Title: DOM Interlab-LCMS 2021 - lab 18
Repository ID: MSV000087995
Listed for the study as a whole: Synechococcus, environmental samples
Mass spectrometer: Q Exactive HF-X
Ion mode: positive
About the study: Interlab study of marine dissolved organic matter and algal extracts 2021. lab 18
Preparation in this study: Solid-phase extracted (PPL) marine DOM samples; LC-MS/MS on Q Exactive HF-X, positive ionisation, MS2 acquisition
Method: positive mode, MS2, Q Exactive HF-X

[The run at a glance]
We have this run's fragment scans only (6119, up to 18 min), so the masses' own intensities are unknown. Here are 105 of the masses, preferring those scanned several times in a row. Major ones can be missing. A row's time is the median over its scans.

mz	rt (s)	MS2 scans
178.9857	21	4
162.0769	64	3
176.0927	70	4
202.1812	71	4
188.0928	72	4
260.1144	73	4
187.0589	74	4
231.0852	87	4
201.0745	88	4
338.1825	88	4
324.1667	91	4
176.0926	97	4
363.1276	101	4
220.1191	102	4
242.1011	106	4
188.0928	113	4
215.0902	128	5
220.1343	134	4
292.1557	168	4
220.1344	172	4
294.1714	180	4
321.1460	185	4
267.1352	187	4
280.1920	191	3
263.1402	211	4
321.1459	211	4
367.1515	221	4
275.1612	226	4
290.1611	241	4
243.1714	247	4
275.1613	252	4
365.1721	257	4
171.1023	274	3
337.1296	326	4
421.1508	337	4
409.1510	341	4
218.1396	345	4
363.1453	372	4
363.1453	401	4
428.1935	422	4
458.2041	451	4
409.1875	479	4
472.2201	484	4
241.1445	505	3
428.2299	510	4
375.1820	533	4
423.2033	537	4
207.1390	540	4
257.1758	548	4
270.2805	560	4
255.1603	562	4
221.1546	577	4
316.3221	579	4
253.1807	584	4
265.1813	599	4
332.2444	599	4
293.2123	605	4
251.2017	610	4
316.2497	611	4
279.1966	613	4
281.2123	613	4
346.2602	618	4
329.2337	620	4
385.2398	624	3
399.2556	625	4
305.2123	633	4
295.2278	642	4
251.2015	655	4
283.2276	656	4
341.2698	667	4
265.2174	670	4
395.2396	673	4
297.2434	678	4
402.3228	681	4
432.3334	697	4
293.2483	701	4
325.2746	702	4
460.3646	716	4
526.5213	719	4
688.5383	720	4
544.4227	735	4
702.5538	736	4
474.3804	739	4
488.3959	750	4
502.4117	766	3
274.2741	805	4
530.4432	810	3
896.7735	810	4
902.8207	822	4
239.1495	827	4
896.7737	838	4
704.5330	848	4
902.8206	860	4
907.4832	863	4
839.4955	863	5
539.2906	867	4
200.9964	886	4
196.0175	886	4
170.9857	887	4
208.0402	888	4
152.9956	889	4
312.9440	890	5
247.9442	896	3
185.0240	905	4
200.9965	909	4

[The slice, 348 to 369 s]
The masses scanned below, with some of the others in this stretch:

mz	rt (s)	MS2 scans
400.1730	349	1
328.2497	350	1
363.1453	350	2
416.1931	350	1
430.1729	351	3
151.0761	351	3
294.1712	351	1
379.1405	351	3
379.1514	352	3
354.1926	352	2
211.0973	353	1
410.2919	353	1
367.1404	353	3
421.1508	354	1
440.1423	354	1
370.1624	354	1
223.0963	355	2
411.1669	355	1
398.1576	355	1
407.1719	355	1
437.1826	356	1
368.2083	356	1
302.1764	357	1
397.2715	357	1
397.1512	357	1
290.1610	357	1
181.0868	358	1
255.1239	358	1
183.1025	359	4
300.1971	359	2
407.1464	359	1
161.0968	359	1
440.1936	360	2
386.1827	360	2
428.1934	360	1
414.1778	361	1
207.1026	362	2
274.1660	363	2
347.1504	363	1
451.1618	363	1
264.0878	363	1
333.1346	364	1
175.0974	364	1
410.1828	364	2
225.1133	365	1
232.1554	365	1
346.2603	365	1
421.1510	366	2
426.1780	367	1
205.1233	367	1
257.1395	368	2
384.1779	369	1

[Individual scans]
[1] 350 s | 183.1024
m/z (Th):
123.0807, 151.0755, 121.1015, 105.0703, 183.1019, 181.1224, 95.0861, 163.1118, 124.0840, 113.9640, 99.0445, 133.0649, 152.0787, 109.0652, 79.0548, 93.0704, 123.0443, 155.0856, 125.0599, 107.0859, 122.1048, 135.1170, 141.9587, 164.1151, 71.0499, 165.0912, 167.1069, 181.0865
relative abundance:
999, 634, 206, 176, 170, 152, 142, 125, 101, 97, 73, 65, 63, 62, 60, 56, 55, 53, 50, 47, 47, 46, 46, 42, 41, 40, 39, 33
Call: Composition C10H15O3+; not identified further. Possibly formed in the source.
Peak formulas, by exact mass: 71.0499: C4H7O+ | 79.0548: C6H7+ | 93.0704: C7H9+ | 95.0861: C7H11+ | 99.0445: C5H7O2+ | 105.0703: C8H9+ | 107.0859: C8H11+ | 109.0652: C7H9O+ | 121.1015: C9H13+ | 123.0443: C7H7O2+ | 123.0807: C8H11O+ | 125.0599: C7H9O2+ | 133.0649: C9H9O+ | 151.0755: C9H11O2+ | 165.0912: C10H13O2+ | 183.1019: C10H15O3+ (precursor)

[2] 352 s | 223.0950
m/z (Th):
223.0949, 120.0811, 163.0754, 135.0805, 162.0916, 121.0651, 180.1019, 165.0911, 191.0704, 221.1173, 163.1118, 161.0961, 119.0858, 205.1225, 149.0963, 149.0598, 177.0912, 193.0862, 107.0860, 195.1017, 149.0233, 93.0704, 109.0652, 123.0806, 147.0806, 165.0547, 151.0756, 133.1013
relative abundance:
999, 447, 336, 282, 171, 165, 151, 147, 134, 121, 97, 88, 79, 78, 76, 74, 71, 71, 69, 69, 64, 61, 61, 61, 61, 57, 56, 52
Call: Low-mass fragments fit 133.1013 C10H13+, 120.0811 C8H10N+, 119.0858 C9H11+, 109.0652 C7H9O+, 107.0860 C8H11+, 93.0704 C7H9+. Often a marker: 120.0811 (phenylalanine immonium); isomers are possible. No formula scored well. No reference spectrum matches.

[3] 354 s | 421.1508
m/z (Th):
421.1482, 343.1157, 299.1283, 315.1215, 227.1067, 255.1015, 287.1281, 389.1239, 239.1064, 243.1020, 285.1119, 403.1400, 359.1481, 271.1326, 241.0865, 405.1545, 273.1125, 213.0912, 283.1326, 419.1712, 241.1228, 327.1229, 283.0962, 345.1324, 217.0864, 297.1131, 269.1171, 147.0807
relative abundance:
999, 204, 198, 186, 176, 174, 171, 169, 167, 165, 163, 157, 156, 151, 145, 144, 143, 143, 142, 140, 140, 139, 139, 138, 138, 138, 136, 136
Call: Ion formula probably C21H25O9+.
Peak formulas, by exact mass: 147.0807: C10H11O+ | 213.0912: C14H13O2+ | 217.0864: C13H13O3+ | 227.1067: C15H15O2+ | 239.1064: C16H15O2+ | 241.0865: C15H13O3+ | 241.1228: C16H17O2+ | 243.1020: C15H15O3+ | 255.1015: C16H15O3+ | 269.1171: C17H17O3+ | 271.1326: C17H19O3+ | 273.1125: C16H17O4+ | 283.0962: C17H15O4+ | 283.1326: C18H19O3+ | 285.1119: C17H17O4+ | 287.1281: C17H19O4+ | 297.1131: C18H17O4+ | 299.1283: C18H19O4+ | 327.1229: C19H19O5+ | 345.1324: C19H21O6+ | 359.1481: C20H23O6+ | 389.1239: C20H21O8+ | 403.1400: C21H23O8+ | 421.1482: C21H25O9+ (precursor)

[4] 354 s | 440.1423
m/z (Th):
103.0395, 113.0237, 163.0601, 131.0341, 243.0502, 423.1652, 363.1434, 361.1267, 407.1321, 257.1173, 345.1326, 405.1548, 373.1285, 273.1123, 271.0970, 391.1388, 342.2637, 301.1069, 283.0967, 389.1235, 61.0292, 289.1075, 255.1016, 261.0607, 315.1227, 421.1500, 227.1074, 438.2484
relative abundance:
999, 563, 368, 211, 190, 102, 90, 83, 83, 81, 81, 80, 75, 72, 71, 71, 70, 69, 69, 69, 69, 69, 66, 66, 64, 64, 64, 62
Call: Ion C16H26NO13+, likely [M+NH4]+ of C16H22O13; structure open.
Peak formulas, by exact mass: 61.0292: C2H5O2+ | 103.0395: C4H7O3+ | 113.0237: C5H5O3+ | 131.0341: C5H7O4+ | 163.0601: C6H11O5+ | 227.1074: C15H15O2+ | 243.0502: C10H11O7+ | 261.0607: C10H13O8+

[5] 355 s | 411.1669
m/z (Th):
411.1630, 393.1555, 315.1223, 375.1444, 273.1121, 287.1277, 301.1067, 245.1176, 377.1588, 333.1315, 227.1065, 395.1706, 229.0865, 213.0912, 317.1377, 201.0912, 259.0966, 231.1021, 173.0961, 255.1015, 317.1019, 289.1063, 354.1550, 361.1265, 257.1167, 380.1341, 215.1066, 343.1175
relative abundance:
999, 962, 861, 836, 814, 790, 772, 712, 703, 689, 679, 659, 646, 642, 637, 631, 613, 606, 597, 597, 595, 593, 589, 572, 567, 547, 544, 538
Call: Ion C20H27O9+, likely [M+H]+ of C20H26O9; structure open.
Peak formulas, by exact mass: 173.0961: C12H13O+ | 201.0912: C13H13O2+ | 213.0912: C14H13O2+ | 215.1066: C14H15O2+ | 227.1065: C15H15O2+ | 229.0865: C14H13O3+ | 231.1021: C14H15O3+ | 245.1176: C15H17O3+ | 257.1167: C16H17O3+ | 259.0966: C15H15O4+ | 273.1121: C16H17O4+ | 287.1277: C17H19O4+ | 289.1063: C16H17O5+ | 301.1067: C17H17O5+ | 315.1223: C18H19O5+ | 317.1019: C17H17O6+ | 317.1377: C18H21O5+ | 343.1175: C19H19O6+ | 375.1444: C20H23O7+ | 393.1555: C20H25O8+ | 411.1630: C20H27O9+ (precursor)

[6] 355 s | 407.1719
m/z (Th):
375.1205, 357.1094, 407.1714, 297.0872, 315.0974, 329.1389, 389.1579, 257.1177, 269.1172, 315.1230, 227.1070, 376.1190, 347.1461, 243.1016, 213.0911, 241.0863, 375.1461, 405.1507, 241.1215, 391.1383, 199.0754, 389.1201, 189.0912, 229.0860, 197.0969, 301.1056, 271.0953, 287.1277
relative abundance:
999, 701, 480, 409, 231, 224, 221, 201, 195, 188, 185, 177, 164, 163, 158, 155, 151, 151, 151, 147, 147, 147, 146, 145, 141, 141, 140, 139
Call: Ion formula probably C21H27O8+.
Peak formulas, by exact mass: 189.0912: C12H13O2+ | 197.0969: C14H13O+ | 199.0754: C13H11O2+ | 213.0911: C14H13O2+ | 227.1070: C15H15O2+ | 229.0860: C14H13O3+ | 241.0863: C15H13O3+ | 241.1215: C16H17O2+ | 243.1016: C15H15O3+ | 257.1177: C16H17O3+ | 269.1172: C17H17O3+ | 287.1277: C17H19O4+ | 315.1230: C18H19O5+ | 329.1389: C19H21O5+ | 375.1461: C20H23O7+ | 391.1383: C20H23O8+ | 407.1714: C21H27O8+ (precursor)

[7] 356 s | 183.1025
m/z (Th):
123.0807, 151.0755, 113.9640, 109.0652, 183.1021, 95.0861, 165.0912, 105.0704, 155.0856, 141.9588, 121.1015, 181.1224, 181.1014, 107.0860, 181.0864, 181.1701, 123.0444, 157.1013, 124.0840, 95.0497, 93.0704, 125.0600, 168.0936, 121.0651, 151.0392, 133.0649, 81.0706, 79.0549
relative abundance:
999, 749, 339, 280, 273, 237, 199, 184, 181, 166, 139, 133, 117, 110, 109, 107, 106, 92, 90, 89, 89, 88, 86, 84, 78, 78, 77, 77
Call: Composition C10H15O3+; not identified further.
Peak formulas, by exact mass: 79.0549: C6H7+ | 81.0706: C6H9+ | 93.0704: C7H9+ | 95.0497: C6H7O+ | 95.0861: C7H11+ | 105.0704: C8H9+ | 107.0860: C8H11+ | 109.0652: C7H9O+ | 121.0651: C8H9O+ | 121.1015: C9H13+ | 123.0444: C7H7O2+ | 123.0807: C8H11O+ | 125.0600: C7H9O2+ | 133.0649: C9H9O+ | 151.0755: C9H11O2+ | 165.0912: C10H13O2+ | 183.1021: C10H15O3+ (precursor)

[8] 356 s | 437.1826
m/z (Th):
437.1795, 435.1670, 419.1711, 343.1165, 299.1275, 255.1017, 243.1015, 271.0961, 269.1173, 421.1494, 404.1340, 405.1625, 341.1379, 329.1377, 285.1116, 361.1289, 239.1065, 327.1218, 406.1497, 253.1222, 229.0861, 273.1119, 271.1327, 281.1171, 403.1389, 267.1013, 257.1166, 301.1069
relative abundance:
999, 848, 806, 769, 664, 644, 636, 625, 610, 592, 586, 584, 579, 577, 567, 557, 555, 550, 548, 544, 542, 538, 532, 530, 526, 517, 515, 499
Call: Ion formula probably C22H29O9+.
Peak formulas, by exact mass: 229.0861: C14H13O3+ | 239.1065: C16H15O2+ | 243.1015: C15H15O3+ | 253.1222: C17H17O2+ | 255.1017: C16H15O3+ | 257.1166: C16H17O3+ | 269.1173: C17H17O3+ | 271.0961: C16H15O4+ | 271.1327: C17H19O3+ | 273.1119: C16H17O4+ | 285.1116: C17H17O4+ | 299.1275: C18H19O4+ | 301.1069: C17H17O5+ | 327.1218: C19H19O5+ | 329.1377: C19H21O5+ | 341.1379: C20H21O5+ | 343.1165: C19H19O6+ | 361.1289: C19H21O7+ | 403.1389: C21H23O8+ | 419.1711: C22H27O8+ | 421.1494: C21H25O9+ | 437.1795: C22H29O9+ (precursor)

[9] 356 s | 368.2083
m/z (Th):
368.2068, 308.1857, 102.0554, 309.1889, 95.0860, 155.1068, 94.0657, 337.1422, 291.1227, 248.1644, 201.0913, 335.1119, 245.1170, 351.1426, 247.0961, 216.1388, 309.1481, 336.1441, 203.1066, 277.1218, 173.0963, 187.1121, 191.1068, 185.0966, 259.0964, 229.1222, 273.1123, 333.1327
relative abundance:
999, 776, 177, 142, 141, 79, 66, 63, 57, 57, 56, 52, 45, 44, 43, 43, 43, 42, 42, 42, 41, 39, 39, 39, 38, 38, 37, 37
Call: Ion C19H30NO6+, likely [M+H]+ of C19H29NO6; structure open.
Peak formulas, by exact mass: 94.0657: C6H8N+ | 95.0860: C7H11+ | 102.0554: C4H8NO2+ | 155.1068: C9H15O2+ | 173.0963: C12H13O+ | 185.0966: C13H13O+ | 187.1121: C13H15O+ | 191.1068: C12H15O2+ | 201.0913: C13H13O2+ | 203.1066: C13H15O2+ | 216.1388: C14H18NO+ | 248.1644: C15H22NO2+ | 273.1123: C16H17O4+ | 291.1227: C16H19O5+ | 308.1857: C17H26NO4+ | 368.2068: C19H30NO6+ (precursor)

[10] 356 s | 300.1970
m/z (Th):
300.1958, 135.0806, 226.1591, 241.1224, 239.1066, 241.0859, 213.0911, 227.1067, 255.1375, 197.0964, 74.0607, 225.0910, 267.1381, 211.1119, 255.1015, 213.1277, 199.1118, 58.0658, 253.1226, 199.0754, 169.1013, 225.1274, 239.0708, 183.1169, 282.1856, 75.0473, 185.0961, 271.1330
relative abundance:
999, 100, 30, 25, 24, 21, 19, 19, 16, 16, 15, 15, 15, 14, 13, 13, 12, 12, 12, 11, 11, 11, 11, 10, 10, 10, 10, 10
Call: Composition C19H26NO2+; not identified further.
Peak formulas, by exact mass: 58.0658: C3H8N+ | 74.0607: C3H8NO+ | 135.0806: C9H11O+ | 169.1013: C13H13+ | 183.1169: C14H15+ | 185.0961: C13H13O+ | 197.0964: C14H13O+ | 199.0754: C13H11O2+ | 199.1118: C14H15O+ | 211.1119: C15H15O+ | 213.0911: C14H13O2+ | 213.1277: C15H17O+ | 225.1274: C16H17O+ | 226.1591: C16H20N+ | 227.1067: C15H15O2+ | 241.1224: C16H17O2+ | 255.1375: C17H19O2+ | 282.1856: C19H24NO+ | 300.1958: C19H26NO2+ (precursor)

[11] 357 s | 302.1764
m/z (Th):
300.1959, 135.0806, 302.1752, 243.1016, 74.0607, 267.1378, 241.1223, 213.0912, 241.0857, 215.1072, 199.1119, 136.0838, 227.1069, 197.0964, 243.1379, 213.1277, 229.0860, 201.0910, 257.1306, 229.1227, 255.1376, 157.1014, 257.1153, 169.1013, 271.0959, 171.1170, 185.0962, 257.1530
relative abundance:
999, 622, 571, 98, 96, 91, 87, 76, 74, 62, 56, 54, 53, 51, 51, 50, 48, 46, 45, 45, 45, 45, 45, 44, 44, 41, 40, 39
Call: Ion C18H24NO3+, likely [M+NH4]+ of C18H20O3; structure open.

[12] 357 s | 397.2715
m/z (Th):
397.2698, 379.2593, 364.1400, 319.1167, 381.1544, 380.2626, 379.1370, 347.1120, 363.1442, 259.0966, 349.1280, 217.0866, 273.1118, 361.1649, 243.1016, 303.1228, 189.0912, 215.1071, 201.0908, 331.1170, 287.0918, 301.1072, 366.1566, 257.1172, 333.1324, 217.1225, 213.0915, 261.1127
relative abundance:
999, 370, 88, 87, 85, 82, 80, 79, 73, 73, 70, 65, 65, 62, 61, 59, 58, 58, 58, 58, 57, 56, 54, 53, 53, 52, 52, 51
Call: Neutral losses: H2O to 379.2593. Tentative formulas, best first: C21H37N2O5+, score 0.62. If right, neutral C21H36N2O5, [M+H]+. If C21H37N2O5+: fragments: 379.2593 C21H35N2O4+, 217.1225 C14H17O2+, 217.0866 C13H13O3+, 215.1071 C14H15O2+, 213.0915 C14H13O2+, 201.0908 C13H13O2+, 189.0912 C12H13O2+. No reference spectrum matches.

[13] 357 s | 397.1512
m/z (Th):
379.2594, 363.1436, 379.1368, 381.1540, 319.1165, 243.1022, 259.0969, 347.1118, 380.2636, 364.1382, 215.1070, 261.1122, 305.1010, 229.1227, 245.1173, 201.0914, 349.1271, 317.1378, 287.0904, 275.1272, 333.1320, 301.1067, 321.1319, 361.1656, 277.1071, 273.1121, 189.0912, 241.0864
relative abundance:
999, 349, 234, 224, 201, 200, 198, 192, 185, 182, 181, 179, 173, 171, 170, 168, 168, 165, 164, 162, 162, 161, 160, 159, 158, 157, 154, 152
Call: Ion C19H25O9+, likely [M+H]+ of C19H24O9; structure open.
Peak formulas, by exact mass: 189.0912: C12H13O2+ | 201.0914: C13H13O2+ | 215.1070: C14H15O2+ | 229.1227: C15H17O2+ | 243.1022: C15H15O3+ | 245.1173: C15H17O3+ | 259.0969: C15H15O4+ | 261.1122: C15H17O4+ | 273.1121: C16H17O4+ | 275.1272: C16H19O4+ | 277.1071: C15H17O5+ | 301.1067: C17H17O5+ | 305.1010: C16H17O6+ | 317.1378: C18H21O5+ | 319.1165: C17H19O6+ | 347.1118: C18H19O7+ | 349.1271: C18H21O7+

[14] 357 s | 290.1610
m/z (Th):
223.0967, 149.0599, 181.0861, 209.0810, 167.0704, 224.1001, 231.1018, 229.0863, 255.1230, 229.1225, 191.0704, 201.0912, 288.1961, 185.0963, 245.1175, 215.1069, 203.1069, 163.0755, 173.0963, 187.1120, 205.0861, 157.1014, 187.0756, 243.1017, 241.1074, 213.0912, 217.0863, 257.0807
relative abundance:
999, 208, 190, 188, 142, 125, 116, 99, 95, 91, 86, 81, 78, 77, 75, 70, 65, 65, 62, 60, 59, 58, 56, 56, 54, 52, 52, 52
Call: Ion C13H24NO6+, likely [M+NH4]+ of C13H20O6; structure open.
Peak formulas, by exact mass: 149.0599: C9H9O2+ | 157.1014: C12H13+ | 163.0755: C10H11O2+ | 173.0963: C12H13O+ | 181.0861: C10H13O3+ | 187.0756: C12H11O2+ | 191.0704: C11H11O3+ | 201.0912: C13H13O2+ | 205.0861: C12H13O3+ | 209.0810: C11H13O4+ | 223.0967: C12H15O4+ | 241.1074: C12H17O5+ | 255.1230: C13H19O5+

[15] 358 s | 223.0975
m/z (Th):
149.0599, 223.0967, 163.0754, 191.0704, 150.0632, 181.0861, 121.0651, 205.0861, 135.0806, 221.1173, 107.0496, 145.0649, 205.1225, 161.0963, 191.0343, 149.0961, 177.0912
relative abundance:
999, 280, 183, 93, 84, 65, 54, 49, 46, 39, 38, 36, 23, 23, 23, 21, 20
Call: Composition C12H15O4+; not identified further.
Peak formulas, by exact mass: 121.0651: C8H9O+ | 135.0806: C9H11O+ | 149.0599: C9H9O2+ | 163.0754: C10H11O2+ | 181.0861: C10H13O3+ | 191.0704: C11H11O3+ | 205.0861: C12H13O3+ | 223.0967: C12H15O4+ (precursor)

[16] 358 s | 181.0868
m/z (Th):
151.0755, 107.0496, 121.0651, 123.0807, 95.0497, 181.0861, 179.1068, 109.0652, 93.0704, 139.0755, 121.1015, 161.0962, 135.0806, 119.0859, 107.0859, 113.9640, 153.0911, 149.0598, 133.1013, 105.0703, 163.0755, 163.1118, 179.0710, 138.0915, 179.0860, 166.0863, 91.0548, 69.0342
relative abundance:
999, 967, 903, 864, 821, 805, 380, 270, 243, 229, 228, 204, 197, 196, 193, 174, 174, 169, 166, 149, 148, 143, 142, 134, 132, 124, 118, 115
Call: Composition C10H13O3+; not identified further.
Peak formulas, by exact mass: 69.0342: C4H5O+ | 91.0548: C7H7+ | 93.0704: C7H9+ | 95.0497: C6H7O+ | 105.0703: C8H9+ | 107.0496: C7H7O+ | 107.0859: C8H11+ | 109.0652: C7H9O+ | 119.0859: C9H11+ | 121.0651: C8H9O+ | 123.0807: C8H11O+ | 135.0806: C9H11O+ | 139.0755: C8H11O2+ | 149.0598: C9H9O2+ | 151.0755: C9H11O2+ | 153.0911: C9H13O2+ | 163.0755: C10H11O2+ | 181.0861: C10H13O3+ (precursor)

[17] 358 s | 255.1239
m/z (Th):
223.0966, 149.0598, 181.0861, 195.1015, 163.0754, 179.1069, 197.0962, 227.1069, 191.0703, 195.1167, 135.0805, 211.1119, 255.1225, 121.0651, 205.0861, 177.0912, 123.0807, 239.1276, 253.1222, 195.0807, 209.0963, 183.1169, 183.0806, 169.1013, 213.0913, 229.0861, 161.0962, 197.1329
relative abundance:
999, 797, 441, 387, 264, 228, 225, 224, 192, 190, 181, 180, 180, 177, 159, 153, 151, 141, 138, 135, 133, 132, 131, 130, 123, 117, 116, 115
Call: Ion formula probably C13H19O5+. The call may need more than this one scan.
Peak formulas, by exact mass: 121.0651: C8H9O+ | 123.0807: C8H11O+ | 135.0805: C9H11O+ | 149.0598: C9H9O2+ | 161.0962: C11H13O+ | 163.0754: C10H11O2+ | 177.0912: C11H13O2+ | 179.1069: C11H15O2+ | 181.0861: C10H13O3+ | 183.0806: C13H11O+ | 191.0703: C11H11O3+ | 195.1015: C11H15O3+ | 205.0861: C12H13O3+ | 223.0966: C12H15O4+ | 255.1225: C13H19O5+ (precursor)

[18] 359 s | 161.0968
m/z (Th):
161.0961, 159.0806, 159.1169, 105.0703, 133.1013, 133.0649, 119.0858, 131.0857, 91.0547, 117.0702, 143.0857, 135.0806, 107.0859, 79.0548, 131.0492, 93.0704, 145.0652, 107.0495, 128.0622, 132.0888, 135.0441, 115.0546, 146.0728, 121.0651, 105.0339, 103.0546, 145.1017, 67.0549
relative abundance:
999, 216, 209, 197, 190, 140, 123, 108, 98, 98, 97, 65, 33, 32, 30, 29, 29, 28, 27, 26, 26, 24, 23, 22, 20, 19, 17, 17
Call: Composition C11H13O+; not identified further.
Peak formulas, by exact mass: 67.0549: C5H7+ | 79.0548: C6H7+ | 91.0547: C7H7+ | 93.0704: C7H9+ | 103.0546: C8H7+ | 105.0339: C7H5O+ | 105.0703: C8H9+ | 107.0495: C7H7O+ | 107.0859: C8H11+ | 115.0546: C9H7+ | 117.0702: C9H9+ | 119.0858: C9H11+ | 121.0651: C8H9O+ | 128.0622: C10H8+• | 131.0492: C9H7O+ | 131.0857: C10H11+ | 133.0649: C9H9O+ | 133.1013: C10H13+ | 135.0806: C9H11O+ | 143.0857: C11H11+ | 145.0652: C10H9O+ | 146.0728: C10H10O+• | 161.0961: C11H13O+ (precursor)

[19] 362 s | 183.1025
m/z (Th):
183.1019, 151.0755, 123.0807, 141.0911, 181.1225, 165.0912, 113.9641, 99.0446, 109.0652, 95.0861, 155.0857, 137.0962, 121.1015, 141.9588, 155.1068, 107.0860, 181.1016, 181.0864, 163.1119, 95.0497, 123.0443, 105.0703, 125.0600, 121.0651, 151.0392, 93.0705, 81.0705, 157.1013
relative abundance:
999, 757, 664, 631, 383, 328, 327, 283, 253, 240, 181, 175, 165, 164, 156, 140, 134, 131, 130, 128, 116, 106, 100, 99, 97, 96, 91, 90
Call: Composition C10H15O3+; not identified further.
Peak formulas, by exact mass: 81.0705: C6H9+ | 93.0705: C7H9+ | 95.0497: C6H7O+ | 95.0861: C7H11+ | 99.0446: C5H7O2+ | 105.0703: C8H9+ | 107.0860: C8H11+ | 109.0652: C7H9O+ | 121.0651: C8H9O+ | 121.1015: C9H13+ | 123.0443: C7H7O2+ | 123.0807: C8H11O+ | 125.0600: C7H9O2+ | 137.0962: C9H13O+ | 141.0911: C8H13O2+ | 151.0755: C9H11O2+ | 155.1068: C9H15O2+ | 165.0912: C10H13O2+ | 183.1019: C10H15O3+ (precursor)

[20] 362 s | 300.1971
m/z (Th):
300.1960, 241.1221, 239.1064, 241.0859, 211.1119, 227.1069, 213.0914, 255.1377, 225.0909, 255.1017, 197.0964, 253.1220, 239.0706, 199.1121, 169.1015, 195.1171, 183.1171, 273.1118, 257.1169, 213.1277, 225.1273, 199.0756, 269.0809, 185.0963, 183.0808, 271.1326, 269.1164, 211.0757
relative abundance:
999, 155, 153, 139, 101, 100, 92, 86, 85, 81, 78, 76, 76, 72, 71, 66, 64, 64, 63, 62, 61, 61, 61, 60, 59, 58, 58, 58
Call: Ion formula probably C19H26NO2+.
Peak formulas, by exact mass: 169.1015: C13H13+ | 183.0808: C13H11O+ | 183.1171: C14H15+ | 185.0963: C13H13O+ | 195.1171: C15H15+ | 197.0964: C14H13O+ | 199.0756: C13H11O2+ | 199.1121: C14H15O+ | 211.1119: C15H15O+ | 213.0914: C14H13O2+ | 213.1277: C15H17O+ | 225.1273: C16H17O+ | 227.1069: C15H15O2+ | 241.1221: C16H17O2+ | 255.1377: C17H19O2+ | 300.1960: C19H26NO2+ (precursor)

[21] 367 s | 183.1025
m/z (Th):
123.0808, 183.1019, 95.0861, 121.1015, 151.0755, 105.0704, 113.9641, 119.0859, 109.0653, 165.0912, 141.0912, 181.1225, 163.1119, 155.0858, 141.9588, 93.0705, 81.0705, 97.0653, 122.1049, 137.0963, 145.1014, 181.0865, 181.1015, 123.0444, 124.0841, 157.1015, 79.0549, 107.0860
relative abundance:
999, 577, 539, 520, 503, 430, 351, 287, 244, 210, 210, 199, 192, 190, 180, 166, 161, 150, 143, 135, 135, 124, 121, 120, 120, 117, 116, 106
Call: Composition C10H15O3+; not identified further.
Peak formulas, by exact mass: 79.0549: C6H7+ | 81.0705: C6H9+ | 93.0705: C7H9+ | 95.0861: C7H11+ | 97.0653: C6H9O+ | 105.0704: C8H9+ | 107.0860: C8H11+ | 109.0653: C7H9O+ | 119.0859: C9H11+ | 121.1015: C9H13+ | 123.0444: C7H7O2+ | 123.0808: C8H11O+ | 137.0963: C9H13O+ | 141.0912: C8H13O2+ | 151.0755: C9H11O2+ | 165.0912: C10H13O2+ | 183.1019: C10H15O3+ (precursor)

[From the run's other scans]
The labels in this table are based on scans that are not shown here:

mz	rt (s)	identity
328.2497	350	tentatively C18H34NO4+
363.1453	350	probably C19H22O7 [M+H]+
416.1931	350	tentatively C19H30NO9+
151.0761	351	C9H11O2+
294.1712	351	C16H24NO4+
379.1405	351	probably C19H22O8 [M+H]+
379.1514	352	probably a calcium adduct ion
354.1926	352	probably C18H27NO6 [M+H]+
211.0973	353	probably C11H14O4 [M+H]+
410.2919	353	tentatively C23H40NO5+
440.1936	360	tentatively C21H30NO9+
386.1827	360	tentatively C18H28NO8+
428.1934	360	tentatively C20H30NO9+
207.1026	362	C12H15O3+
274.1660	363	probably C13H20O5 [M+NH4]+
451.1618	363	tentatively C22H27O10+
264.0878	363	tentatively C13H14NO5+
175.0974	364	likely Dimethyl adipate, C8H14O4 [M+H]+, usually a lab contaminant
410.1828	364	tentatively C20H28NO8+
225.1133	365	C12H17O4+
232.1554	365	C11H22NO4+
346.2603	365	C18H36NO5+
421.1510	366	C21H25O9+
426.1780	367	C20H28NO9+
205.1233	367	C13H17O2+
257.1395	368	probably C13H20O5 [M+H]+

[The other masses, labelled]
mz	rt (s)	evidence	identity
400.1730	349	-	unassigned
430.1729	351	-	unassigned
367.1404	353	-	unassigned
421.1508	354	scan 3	tentatively C21H25O9+
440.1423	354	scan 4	probably C16H22O13 [M+NH4]+
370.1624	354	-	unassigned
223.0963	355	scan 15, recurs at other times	C12H15O4+ (perhaps background, or a peak's tail)
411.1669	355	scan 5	probably C20H26O9 [M+H]+
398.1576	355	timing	probably [M+2Na-H]+ of the molecule that gives 354.1926 (C18H27NO6)
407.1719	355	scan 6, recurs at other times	tentatively C21H27O8+ (perhaps background, or a peak's tail)
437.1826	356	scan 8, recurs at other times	tentatively C22H29O9+ (perhaps background, or a peak's tail)
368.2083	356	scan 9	probably C19H29NO6 [M+H]+
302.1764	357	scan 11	probably C18H20O3 [M+NH4]+
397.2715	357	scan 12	unassigned
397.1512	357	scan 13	probably C19H24O9 [M+H]+
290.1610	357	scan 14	probably C13H20O6 [M+NH4]+
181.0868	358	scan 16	C10H13O3+
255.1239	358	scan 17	tentatively C13H19O5+
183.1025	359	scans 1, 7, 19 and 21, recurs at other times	C10H15O3+ (perhaps background, or a peak's tail)
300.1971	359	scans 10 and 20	C19H26NO2+
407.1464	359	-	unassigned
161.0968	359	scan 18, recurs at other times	C11H13O+ (perhaps background, or a peak's tail)
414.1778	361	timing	probably [M+NH4]+ of the molecule that gives 397.1512 (C19H24O9)
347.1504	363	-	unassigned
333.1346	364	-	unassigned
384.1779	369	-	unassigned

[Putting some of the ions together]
- At 352 s, 2 masses probably come from one molecule, C18H27NO6: 354.1926 [M+H]+ and 398.1576 [M+2Na-H]+.
- At 357 s, 2 masses probably come from one molecule, C19H24O9: 397.1512 [M+H]+ and 414.1778 [M+NH4]+.